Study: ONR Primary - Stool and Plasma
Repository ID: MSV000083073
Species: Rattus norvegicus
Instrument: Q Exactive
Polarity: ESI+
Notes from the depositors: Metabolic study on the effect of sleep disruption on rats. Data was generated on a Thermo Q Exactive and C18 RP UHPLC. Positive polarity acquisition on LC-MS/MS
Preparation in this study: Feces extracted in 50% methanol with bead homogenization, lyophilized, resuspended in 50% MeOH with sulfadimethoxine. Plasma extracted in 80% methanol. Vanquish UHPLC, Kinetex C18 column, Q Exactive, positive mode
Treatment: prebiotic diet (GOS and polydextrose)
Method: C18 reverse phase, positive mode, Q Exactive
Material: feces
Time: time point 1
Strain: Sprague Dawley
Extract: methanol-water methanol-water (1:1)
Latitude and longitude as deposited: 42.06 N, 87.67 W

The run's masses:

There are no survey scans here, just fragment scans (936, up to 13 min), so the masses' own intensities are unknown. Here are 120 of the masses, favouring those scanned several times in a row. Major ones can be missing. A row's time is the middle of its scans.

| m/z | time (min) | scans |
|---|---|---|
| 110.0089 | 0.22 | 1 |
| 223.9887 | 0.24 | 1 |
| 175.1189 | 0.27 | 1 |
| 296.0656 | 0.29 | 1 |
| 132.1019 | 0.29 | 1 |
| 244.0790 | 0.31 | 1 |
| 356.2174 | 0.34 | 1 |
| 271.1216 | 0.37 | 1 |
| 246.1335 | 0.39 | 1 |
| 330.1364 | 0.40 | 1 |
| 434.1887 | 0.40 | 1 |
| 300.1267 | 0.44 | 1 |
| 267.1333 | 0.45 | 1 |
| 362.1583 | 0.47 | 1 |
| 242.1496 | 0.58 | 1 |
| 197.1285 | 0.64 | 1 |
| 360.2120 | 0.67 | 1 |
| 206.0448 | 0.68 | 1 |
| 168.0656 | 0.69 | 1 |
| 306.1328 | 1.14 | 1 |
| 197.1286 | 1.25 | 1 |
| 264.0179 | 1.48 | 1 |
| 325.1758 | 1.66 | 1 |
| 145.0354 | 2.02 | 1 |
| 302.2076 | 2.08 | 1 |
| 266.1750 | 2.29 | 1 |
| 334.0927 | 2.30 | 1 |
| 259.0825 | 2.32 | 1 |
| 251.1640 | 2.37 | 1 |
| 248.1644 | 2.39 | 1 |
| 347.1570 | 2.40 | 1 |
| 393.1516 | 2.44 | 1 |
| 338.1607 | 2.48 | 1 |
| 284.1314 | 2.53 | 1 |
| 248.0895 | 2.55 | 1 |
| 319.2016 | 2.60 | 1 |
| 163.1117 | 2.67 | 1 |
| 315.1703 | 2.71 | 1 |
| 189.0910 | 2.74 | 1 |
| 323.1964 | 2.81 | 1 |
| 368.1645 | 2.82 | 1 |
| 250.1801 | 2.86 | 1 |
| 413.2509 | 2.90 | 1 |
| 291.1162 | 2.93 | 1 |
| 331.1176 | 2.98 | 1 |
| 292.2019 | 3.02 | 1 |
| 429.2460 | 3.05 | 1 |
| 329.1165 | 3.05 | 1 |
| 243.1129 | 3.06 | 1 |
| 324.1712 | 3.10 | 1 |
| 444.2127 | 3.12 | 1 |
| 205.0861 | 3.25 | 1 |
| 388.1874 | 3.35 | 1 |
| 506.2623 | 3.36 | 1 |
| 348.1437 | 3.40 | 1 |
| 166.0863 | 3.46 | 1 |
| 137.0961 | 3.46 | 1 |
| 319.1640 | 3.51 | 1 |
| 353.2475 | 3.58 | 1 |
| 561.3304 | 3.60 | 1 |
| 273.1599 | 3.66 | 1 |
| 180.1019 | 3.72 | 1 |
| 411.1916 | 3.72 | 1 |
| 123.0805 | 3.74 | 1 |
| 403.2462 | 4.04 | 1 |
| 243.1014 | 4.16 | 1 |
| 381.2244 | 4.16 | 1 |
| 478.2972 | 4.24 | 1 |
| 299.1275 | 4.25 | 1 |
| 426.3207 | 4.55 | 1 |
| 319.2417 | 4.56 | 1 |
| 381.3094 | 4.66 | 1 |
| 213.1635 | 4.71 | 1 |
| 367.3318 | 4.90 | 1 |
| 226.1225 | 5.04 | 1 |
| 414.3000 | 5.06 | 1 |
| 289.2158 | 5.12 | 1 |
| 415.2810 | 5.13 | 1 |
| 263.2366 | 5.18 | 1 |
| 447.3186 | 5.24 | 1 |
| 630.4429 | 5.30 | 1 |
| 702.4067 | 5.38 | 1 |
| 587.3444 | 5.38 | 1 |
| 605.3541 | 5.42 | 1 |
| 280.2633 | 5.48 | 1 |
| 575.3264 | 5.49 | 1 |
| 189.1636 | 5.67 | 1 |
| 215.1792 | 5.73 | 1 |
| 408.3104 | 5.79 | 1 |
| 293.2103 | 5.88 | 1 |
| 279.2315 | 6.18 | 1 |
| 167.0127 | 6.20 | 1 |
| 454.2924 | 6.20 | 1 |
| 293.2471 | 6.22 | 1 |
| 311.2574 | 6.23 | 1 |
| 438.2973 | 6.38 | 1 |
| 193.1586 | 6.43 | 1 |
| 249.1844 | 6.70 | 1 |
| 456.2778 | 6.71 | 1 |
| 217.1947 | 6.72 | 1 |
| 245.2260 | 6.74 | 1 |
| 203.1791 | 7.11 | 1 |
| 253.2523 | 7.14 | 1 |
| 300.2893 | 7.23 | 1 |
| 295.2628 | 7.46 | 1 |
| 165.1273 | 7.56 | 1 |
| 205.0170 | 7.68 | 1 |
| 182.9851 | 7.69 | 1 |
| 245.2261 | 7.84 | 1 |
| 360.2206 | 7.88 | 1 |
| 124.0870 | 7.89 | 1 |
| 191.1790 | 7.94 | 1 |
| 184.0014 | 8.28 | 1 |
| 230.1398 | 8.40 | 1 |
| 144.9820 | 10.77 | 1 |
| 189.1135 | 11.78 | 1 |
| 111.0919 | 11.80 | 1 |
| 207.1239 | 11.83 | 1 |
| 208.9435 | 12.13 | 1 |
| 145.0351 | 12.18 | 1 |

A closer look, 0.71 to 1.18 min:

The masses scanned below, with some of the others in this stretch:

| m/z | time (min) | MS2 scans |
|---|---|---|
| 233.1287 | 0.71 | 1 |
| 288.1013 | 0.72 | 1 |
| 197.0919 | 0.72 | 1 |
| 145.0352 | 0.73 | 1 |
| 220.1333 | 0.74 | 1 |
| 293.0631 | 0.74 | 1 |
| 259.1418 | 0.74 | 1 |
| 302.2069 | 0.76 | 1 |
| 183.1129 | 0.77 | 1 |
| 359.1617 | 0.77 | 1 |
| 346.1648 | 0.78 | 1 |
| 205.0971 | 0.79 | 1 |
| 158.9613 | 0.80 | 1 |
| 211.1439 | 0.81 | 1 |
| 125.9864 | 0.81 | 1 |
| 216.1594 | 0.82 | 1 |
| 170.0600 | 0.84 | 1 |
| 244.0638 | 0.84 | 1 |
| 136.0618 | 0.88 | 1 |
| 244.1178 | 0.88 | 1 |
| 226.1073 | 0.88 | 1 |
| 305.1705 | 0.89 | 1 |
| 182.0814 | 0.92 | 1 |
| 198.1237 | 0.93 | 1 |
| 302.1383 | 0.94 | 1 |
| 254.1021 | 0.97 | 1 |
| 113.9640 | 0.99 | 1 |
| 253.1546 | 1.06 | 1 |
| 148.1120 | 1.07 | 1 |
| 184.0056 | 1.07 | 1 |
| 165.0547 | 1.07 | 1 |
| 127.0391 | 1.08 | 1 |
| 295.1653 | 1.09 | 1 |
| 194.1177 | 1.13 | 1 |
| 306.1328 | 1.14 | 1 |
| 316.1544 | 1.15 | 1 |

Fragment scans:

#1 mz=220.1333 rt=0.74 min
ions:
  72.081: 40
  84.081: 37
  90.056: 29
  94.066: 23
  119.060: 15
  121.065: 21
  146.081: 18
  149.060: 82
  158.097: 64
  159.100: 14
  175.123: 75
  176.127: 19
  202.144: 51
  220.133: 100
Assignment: Tentative composition C13H18NO2+.
Fragment ions: 220.133: precursor | 158.097: C11H12N+ | 149.060: C9H9O2+ | 121.065: C8H9O+ | 94.066: C6H8N+ | 90.056: C3H8NO2+ | 84.081: C5H10N+ | 72.081: C4H10N+

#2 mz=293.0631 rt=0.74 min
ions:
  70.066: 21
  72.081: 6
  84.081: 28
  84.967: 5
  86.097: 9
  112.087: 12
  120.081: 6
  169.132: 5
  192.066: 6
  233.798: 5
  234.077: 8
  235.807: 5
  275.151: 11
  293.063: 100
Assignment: Small ions: 112.087 C5H10N3+, 86.097 C5H12N+, 84.081 C5H10N+, 72.081 C4H10N+, 70.066 C4H8N+. Possible markers: 86.097 (leucine or isoleucine immonium), 84.081 (lysine or pipecolate immonium), 70.066 (proline immonium). Formula: undetermined. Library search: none.

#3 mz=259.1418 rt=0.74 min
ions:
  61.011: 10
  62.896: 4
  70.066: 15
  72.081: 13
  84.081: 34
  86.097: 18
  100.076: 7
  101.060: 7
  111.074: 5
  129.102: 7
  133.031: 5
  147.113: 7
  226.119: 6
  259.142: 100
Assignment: Ion C13H20N2NaO2+, likely [M+Na]+ of C13H20N2O2; structure open. Another ion of the same compound would help confirm this.
Fragment ions: 259.142: precursor | 147.113: C6H15N2O2+ | 129.102: C6H13N2O+ | 101.060: C5H9O2+ | 100.076: C5H10NO+ | 86.097: C5H12N+ | 84.081: C5H10N+ | 72.081: C4H10N+ | 70.066: C4H8N+

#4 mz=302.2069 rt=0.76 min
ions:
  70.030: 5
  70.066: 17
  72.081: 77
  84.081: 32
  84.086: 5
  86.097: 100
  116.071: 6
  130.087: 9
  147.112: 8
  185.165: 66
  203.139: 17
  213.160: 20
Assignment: Tentatively Ile-Val-Ala, CCC(C)C(N)C(=O)NC(C(=O)NC(C)C(=O)O)C(C)C or a related isomer (C14H27N3O4, [M+H]+).
Ranked candidates for C14H27N3O4 [M+H]+: Ile-Val-Ala, CCC(C)C(N)C(=O)NC(C(=O)NC(C)C(=O)O)C(C)C: 24% | Val-Ile-Ala, CCC(C)C(NC(=O)C(N)C(C)C)C(=O)NC(C)C(=O)O: 4% | Leu-Val-Ala, CC(C)CC(N)C(=O)NC(C(=O)NC(C)C(=O)O)C(C)C: 3% | not listed: 69%
Fragment ions: 213.160: C11H21N2O2+ | 203.139: C9H19N2O3+ | 185.165: C10H21N2O+ | 147.112: C6H15N2O2+ | 130.087: C6H12NO2+ | 116.071: C5H10NO2+ | 86.097: C5H12N+ | 84.081: C5H10N+ | 72.081: C4H10N+ | 70.066: C4H8N+ | 70.030: C3H4NO+

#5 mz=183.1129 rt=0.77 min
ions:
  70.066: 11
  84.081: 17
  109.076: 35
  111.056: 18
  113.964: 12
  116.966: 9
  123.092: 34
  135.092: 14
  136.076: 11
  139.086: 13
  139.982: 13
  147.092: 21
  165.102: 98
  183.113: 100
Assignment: Composition C9H15N2O2+; not identified further.
Fragment ions: 183.113: precursor | 165.102: C9H13N2O+ | 147.092: C9H11N2+ | 139.086: C7H11N2O+ | 136.076: C8H10NO+ | 135.092: C8H11N2+ | 123.092: C7H11N2+ | 111.056: C5H7N2O+ | 109.076: C6H9N2+ | 84.081: C5H10N+ | 70.066: C4H8N+

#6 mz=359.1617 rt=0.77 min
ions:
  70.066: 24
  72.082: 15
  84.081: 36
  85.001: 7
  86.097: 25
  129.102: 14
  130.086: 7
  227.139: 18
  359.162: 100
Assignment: Small ions: 130.086 C6H12NO2+, 129.102 C6H13N2O+, 86.097 C5H12N+, 84.081 C5H10N+, 70.066 C4H8N+. Possible markers: 86.097 (leucine or isoleucine immonium), 84.081 (lysine or pipecolate immonium), 70.066 (proline immonium). Formula: undetermined. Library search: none.

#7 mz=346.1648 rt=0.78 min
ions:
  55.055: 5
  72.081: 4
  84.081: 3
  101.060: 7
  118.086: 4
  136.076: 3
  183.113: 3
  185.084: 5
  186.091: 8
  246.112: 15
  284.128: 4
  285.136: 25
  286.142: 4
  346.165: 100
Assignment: Formula candidates: C19H24NO5+, score 0.69. Assuming C19H24NO5+: assigned ions: 246.112 C14H16NO3+, 186.091 C12H12NO+, 136.076 C8H10NO+, 118.086 C5H12NO2+, 101.060 C5H9O2+, 84.081 C5H10N+, 72.081 C4H10N+, 55.055 C4H7+. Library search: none.

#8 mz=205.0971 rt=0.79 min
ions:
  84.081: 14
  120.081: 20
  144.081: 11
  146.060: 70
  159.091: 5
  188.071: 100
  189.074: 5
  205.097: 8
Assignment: [M+H]+ of C11H12N2O2, probably Tryptophan, NC(Cc1c[nH]c2ccccc12)C(=O)O. Class: Indoles and derivatives.
Ranked candidates for C11H12N2O2 [M+H]+: Tryptophan, NC(Cc1c[nH]c2ccccc12)C(=O)O: 82% | not listed: 18%
Fragment ions: 205.097: precursor | 188.071: C11H10NO2+ | 159.091: C10H11N2+ tryptophan immonium | 146.060: C9H8NO+ | 144.081: C10H10N+ | 120.081: C8H10N+ | 84.081: C5H10N+

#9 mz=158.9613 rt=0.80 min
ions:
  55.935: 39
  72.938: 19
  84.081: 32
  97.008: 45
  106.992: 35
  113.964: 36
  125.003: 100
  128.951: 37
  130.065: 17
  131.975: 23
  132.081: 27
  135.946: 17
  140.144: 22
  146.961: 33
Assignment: Reads as salt cluster ion.

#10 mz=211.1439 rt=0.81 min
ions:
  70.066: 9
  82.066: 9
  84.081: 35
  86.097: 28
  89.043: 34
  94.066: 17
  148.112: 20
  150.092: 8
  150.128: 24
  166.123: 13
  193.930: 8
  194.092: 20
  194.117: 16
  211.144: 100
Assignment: Composition C11H19N2O2+; not identified further.
Fragment ions: 211.144: precursor | 194.117: C11H16NO2+ | 166.123: C10H16NO+ | 150.128: C10H16N+ | 150.092: C9H12NO+ | 148.112: C10H14N+ | 94.066: C6H8N+ | 86.097: C5H12N+ | 84.081: C5H10N+ | 82.066: C5H8N+ | 70.066: C4H8N+

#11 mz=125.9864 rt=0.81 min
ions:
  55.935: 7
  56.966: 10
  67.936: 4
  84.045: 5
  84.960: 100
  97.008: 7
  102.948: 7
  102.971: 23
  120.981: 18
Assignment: Reads as calcium adduct ion (CaC3H4NO2+).

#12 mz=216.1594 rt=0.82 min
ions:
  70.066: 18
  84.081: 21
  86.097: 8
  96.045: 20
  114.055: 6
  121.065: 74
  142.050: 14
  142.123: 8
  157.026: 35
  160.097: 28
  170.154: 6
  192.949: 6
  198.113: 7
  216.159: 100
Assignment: Ion C11H22NO3+, likely [M+H]+ of C11H21NO3; structure open.
Ranked candidates for C11H21NO3 [M+H]+: CC(=O)CC(C)NC(CC(C)C)C(=O)O: 7% | CCC=CCCCNC(C(=O)O)C(C)O: 5% | CCC(C)C(NC(C)CC(C)=O)C(=O)O: 3% | not listed: 85%
Fragment ions: 216.159: precursor | 170.154: C10H20NO+ | 160.097: C7H14NO3+ | 142.123: C8H16NO+ | 121.065: C8H9O+ | 114.055: C5H8NO2+ | 96.045: C5H6NO+ | 86.097: C5H12N+ | 84.081: C5H10N+ | 70.066: C4H8N+

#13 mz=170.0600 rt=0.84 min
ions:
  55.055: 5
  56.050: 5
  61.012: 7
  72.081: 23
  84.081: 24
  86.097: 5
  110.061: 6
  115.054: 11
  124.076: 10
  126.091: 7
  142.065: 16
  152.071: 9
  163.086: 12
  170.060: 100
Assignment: Composition C11H8NO+; not identified further. This scan alone may not settle the call.

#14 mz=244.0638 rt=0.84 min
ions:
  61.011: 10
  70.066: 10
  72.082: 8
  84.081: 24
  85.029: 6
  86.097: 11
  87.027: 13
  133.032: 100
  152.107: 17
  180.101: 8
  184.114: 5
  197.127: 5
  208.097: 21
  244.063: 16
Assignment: Formula candidates: C10H14NO4S+, score 0.80. Top candidate: [M+H]+ of C10H13NO4S. Assuming C10H14NO4S+: fragments: 180.101 C10H14NO2+, 152.107 C9H14NO+, 133.032 C5H9O2S+, 87.027 C4H7S+, 85.029 C4H5O2+, 84.081 C5H10N+, 72.082 C4H10N+, 70.066 C4H8N+, 61.011 C2H5S+. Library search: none.

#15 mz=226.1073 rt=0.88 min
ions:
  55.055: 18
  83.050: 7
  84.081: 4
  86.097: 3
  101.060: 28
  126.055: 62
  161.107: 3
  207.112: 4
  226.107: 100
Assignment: Ion C11H16NO4+, likely [M+H]+ of C11H15NO4; structure open.
Ranked candidates for C11H15NO4 [M+H]+: 5-(3-hydroxy-2-methyl-4-oxo-1-pyridinyl)pentanoic acid, Cc1c(O)c(=O)ccn1CCCCC(=O)O: 17% | Cc1cc(O)cc(=O)n1CCCCC(=O)O (in silico): 6% | not listed: 77%
Fragment ions: 226.107: precursor | 126.055: C6H8NO2+ | 101.060: C5H9O2+ | 86.097: C5H12N+ | 84.081: C5H10N+ | 83.050: C5H7O+ | 55.055: C4H7+

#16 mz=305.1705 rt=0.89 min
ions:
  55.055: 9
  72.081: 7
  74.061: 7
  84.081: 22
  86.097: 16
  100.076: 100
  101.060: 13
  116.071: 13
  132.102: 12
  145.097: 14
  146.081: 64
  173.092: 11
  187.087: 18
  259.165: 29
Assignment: Ion C13H25N2O6+, likely [M+H]+ of C13H24N2O6; structure open. Class: Carboxylic acids and derivatives.
Ranked candidates for C13H24N2O6 [M+H]+: CCC(C)C(NC(=O)C(NC(C)C(=O)O)C(C)O)C(=O)O (in silico): 5% | CCC(C)C(NC(=O)C(C)NC(C(=O)O)C(C)O)C(=O)O (in silico): 5% | not listed: 90%
Fragment ions: 259.165: C12H23N2O4+ | 187.087: C11H11N2O+ | 173.092: C7H13N2O3+ | 146.081: C6H12NO3+ | 145.097: C6H13N2O2+ | 132.102: C6H14NO2+ | 116.071: C5H10NO2+ | 101.060: C5H9O2+ | 100.076: C5H10NO+ | 86.097: C5H12N+ | 84.081: C5H10N+ | 74.061: C3H8NO+ | 72.081: C4H10N+ | 55.055: C4H7+

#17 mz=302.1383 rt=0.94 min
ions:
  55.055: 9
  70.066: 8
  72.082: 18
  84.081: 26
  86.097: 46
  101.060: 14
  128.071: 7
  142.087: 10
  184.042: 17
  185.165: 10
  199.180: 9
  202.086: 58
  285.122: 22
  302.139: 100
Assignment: Tentative composition C17H20NO4+. This spectrum alone may not be enough to confirm it.
Ranked candidates for C17H19NO4 [M+H]+: CC(=O)C(=Cc1ccc2c(c1)OCO2)C(=O)N1CCCCC1 (in silico): 11% | not listed: 89%
Fragment ions: 302.139: precursor | 202.086: C12H12NO2+ | 142.087: C7H12NO2+ | 128.071: C6H10NO2+ | 101.060: C5H9O2+ | 86.097: C5H12N+ | 84.081: C5H10N+ | 72.082: C4H10N+ | 70.066: C4H8N+ | 55.055: C4H7+

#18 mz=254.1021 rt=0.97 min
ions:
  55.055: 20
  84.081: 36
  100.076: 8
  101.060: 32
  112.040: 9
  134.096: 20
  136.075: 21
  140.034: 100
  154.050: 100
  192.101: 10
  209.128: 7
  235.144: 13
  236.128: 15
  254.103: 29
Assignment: Composition C12H16NO5+; not identified further.
Fragment ions: 254.103: precursor | 154.050: C7H8NO3+ | 140.034: C6H6NO3+ | 136.075: C8H10NO+ | 134.096: C9H12N+ | 112.040: C5H6NO2+ | 101.060: C5H9O2+ | 100.076: C5H10NO+ | 84.081: C5H10N+ | 55.055: C4H7+

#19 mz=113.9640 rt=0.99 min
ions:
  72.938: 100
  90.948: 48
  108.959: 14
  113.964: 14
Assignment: Reads as iron adduct ion (FeC2H4NO+).

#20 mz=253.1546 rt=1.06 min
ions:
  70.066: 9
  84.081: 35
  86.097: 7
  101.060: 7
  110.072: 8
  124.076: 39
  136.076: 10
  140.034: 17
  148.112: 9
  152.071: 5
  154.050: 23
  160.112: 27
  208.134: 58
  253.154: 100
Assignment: Tentative composition C13H21N2O3+.
Fragment ions: 253.154: precursor | 208.134: C12H18NO2+ | 160.112: C11H14N+ | 154.050: C7H8NO3+ | 152.071: C8H10NO2+ | 148.112: C10H14N+ | 140.034: C6H6NO3+ | 136.076: C8H10NO+ | 124.076: C7H10NO+ | 101.060: C5H9O2+ | 86.097: C5H12N+ | 84.081: C5H10N+ | 70.066: C4H8N+

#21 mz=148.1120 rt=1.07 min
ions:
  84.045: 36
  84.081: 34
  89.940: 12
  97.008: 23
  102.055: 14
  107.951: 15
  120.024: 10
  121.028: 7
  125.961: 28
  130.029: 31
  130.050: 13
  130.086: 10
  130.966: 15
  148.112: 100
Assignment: Tentative composition C10H14N+. May be an in-source fragment. Much of the strong signal is not assigned to this ion.

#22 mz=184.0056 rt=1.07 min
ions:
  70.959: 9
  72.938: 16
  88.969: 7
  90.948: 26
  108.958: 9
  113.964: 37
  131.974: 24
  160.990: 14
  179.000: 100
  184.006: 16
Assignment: Reads as inorganic or metal-containing ion.

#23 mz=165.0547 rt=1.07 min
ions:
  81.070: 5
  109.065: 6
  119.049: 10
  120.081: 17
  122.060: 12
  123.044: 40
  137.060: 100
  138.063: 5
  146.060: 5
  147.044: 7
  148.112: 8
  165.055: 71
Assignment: Mass differences fit CO to 137.060, C2H2O to 123.044. Formula candidates: C9H9O3+, score 0.96. Assuming C9H9O3+: fragment formulas: 147.044 C9H7O2+, 137.060 C8H9O2+, 123.044 C7H7O2+, 119.049 C8H7O+, 109.065 C7H9O+, 81.070 C6H9+. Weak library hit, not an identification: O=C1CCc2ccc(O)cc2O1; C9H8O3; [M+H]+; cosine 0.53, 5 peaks.

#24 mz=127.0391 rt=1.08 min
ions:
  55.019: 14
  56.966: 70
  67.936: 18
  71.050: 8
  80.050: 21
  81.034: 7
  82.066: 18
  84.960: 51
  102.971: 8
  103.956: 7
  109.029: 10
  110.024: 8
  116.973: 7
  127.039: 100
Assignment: Composition C6H7O3+; not identified further. This scan alone may not settle the call. Much of the strong signal is not assigned to this ion.

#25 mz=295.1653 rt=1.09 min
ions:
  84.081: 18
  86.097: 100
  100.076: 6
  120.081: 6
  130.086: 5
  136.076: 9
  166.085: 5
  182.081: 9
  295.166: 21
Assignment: Tentatively H-Leu-Tyr-OH, CC(C)CC(N)C(=O)NC(Cc1ccc(O)cc1)C(=O)O or a related isomer (C15H22N2O4, [M+H]+). Class: Carboxylic acids and derivatives.
Fragment ions: 295.166: precursor | 182.081: C9H12NO3+ | 136.076: C8H10NO+ | 130.086: C6H12NO2+ | 120.081: C8H10N+ | 100.076: C5H10NO+ | 86.097: C5H12N+ | 84.081: C5H10N+

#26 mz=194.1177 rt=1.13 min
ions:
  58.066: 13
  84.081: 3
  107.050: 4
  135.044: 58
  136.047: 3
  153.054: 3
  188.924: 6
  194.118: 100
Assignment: [M]+ of C11H16NO2; best candidate, uncertain: (4-carboxyphenyl)methyl-trimethylazanium, C[N+](C)(C)Cc1ccc(C(=O)O)cc1.
Ranked candidates for C11H16NO2 [M]+: (4-carboxyphenyl)methyl-trimethylazanium, C[N+](C)(C)Cc1ccc(C(=O)O)cc1: 56% | (3-carboxyphenyl)methyl-trimethylazanium, C[N+](C)(C)Cc1cccc(C(=O)O)c1: 6% | not listed: 38%
Fragment ions: 194.118: precursor | 135.044: C8H7O2+ | 107.050: C7H7O+ | 84.081: C5H10N+ | 58.066: C3H8N+

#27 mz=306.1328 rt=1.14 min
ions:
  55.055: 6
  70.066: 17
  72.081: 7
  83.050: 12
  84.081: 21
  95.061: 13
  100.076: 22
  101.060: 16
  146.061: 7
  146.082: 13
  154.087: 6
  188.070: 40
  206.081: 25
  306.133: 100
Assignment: Tentative composition C16H20NO5+.
Fragment ions: 306.133: precursor | 206.081: C11H12NO3+ | 188.070: C11H10NO2+ | 154.087: C8H12NO2+ | 146.082: C6H12NO3+ | 146.061: C9H8NO+ | 101.060: C5H9O2+ | 100.076: C5H10NO+ | 84.081: C5H10N+ | 83.050: C5H7O+ | 72.081: C4H10N+ | 70.066: C4H8N+ | 55.055: C4H7+

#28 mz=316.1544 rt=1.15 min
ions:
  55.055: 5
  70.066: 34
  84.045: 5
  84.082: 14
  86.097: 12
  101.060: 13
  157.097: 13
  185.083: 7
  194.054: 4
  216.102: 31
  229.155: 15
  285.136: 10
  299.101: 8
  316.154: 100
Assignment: Composition C18H22NO4+; not identified further. This scan alone may not settle the call.
Fragment ions: 316.154: precursor | 285.136: C17H19NO3+• | 216.102: C13H14NO2+ | 101.060: C5H9O2+ | 86.097: C5H12N+ | 84.082: C5H10N+ | 84.045: C4H6NO+ | 70.066: C4H8N+ | 55.055: C4H7+

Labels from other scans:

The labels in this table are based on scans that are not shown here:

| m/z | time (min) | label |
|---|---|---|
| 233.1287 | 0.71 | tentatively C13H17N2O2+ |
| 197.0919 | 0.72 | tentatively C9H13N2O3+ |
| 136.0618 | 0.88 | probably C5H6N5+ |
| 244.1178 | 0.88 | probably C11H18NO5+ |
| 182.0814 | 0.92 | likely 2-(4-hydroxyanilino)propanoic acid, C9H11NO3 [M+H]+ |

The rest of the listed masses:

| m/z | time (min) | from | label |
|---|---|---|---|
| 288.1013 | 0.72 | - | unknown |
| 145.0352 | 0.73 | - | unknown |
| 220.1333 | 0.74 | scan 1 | tentatively C13H18NO2+ |
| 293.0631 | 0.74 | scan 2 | unknown |
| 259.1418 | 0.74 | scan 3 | probably C13H20N2O2 [M+Na]+ |
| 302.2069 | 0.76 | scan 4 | tentatively Ile-Val-Ala or an isomer, C14H27N3O4 [M+H]+ |
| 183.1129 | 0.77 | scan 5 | C9H15N2O2+ |
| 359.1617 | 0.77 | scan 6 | unknown |
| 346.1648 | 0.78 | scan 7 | unknown |
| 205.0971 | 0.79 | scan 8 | likely Tryptophan, C11H12N2O2 [M+H]+ |
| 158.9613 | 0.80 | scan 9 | probably a salt cluster ion |
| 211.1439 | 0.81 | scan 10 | C11H19N2O2+ |
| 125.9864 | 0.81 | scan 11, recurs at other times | probably a calcium adduct ion (perhaps background, or a peak's tail) |
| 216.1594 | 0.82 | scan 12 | probably C11H21NO3 [M+H]+ |
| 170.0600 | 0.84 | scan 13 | probably C11H8NO+ |
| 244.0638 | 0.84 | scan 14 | unknown |
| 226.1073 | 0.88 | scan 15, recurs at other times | probably C11H15NO4 [M+H]+ (perhaps background, or a peak's tail) |
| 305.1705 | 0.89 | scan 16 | probably C13H24N2O6 [M+H]+ |
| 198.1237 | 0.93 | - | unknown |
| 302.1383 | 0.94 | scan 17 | tentatively C17H20NO4+ |
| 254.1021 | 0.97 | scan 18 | C12H16NO5+ |
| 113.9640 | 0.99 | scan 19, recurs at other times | probably an iron adduct ion (perhaps background, or a peak's tail) |
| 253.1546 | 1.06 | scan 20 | tentatively C13H21N2O3+ |
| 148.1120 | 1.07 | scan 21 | tentatively C10H14N+ (the spectrum may be mixed) |
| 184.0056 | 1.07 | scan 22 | probably an inorganic or metal-containing ion |
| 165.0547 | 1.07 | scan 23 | unknown |
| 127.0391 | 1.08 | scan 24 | probably C6H7O3+ (the spectrum may be mixed) |
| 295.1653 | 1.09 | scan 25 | tentatively H-Leu-Tyr-OH or an isomer, C15H22N2O4 [M+H]+ |
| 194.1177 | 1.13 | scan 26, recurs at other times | tentatively (4-carboxyphenyl)methyl-trimethylazanium, C11H16NO2 [M]+, usually a lab contaminant (perhaps background, or a peak's tail) |
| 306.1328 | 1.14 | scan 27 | tentatively C16H20NO5+ |
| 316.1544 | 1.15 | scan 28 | probably C18H22NO4+ |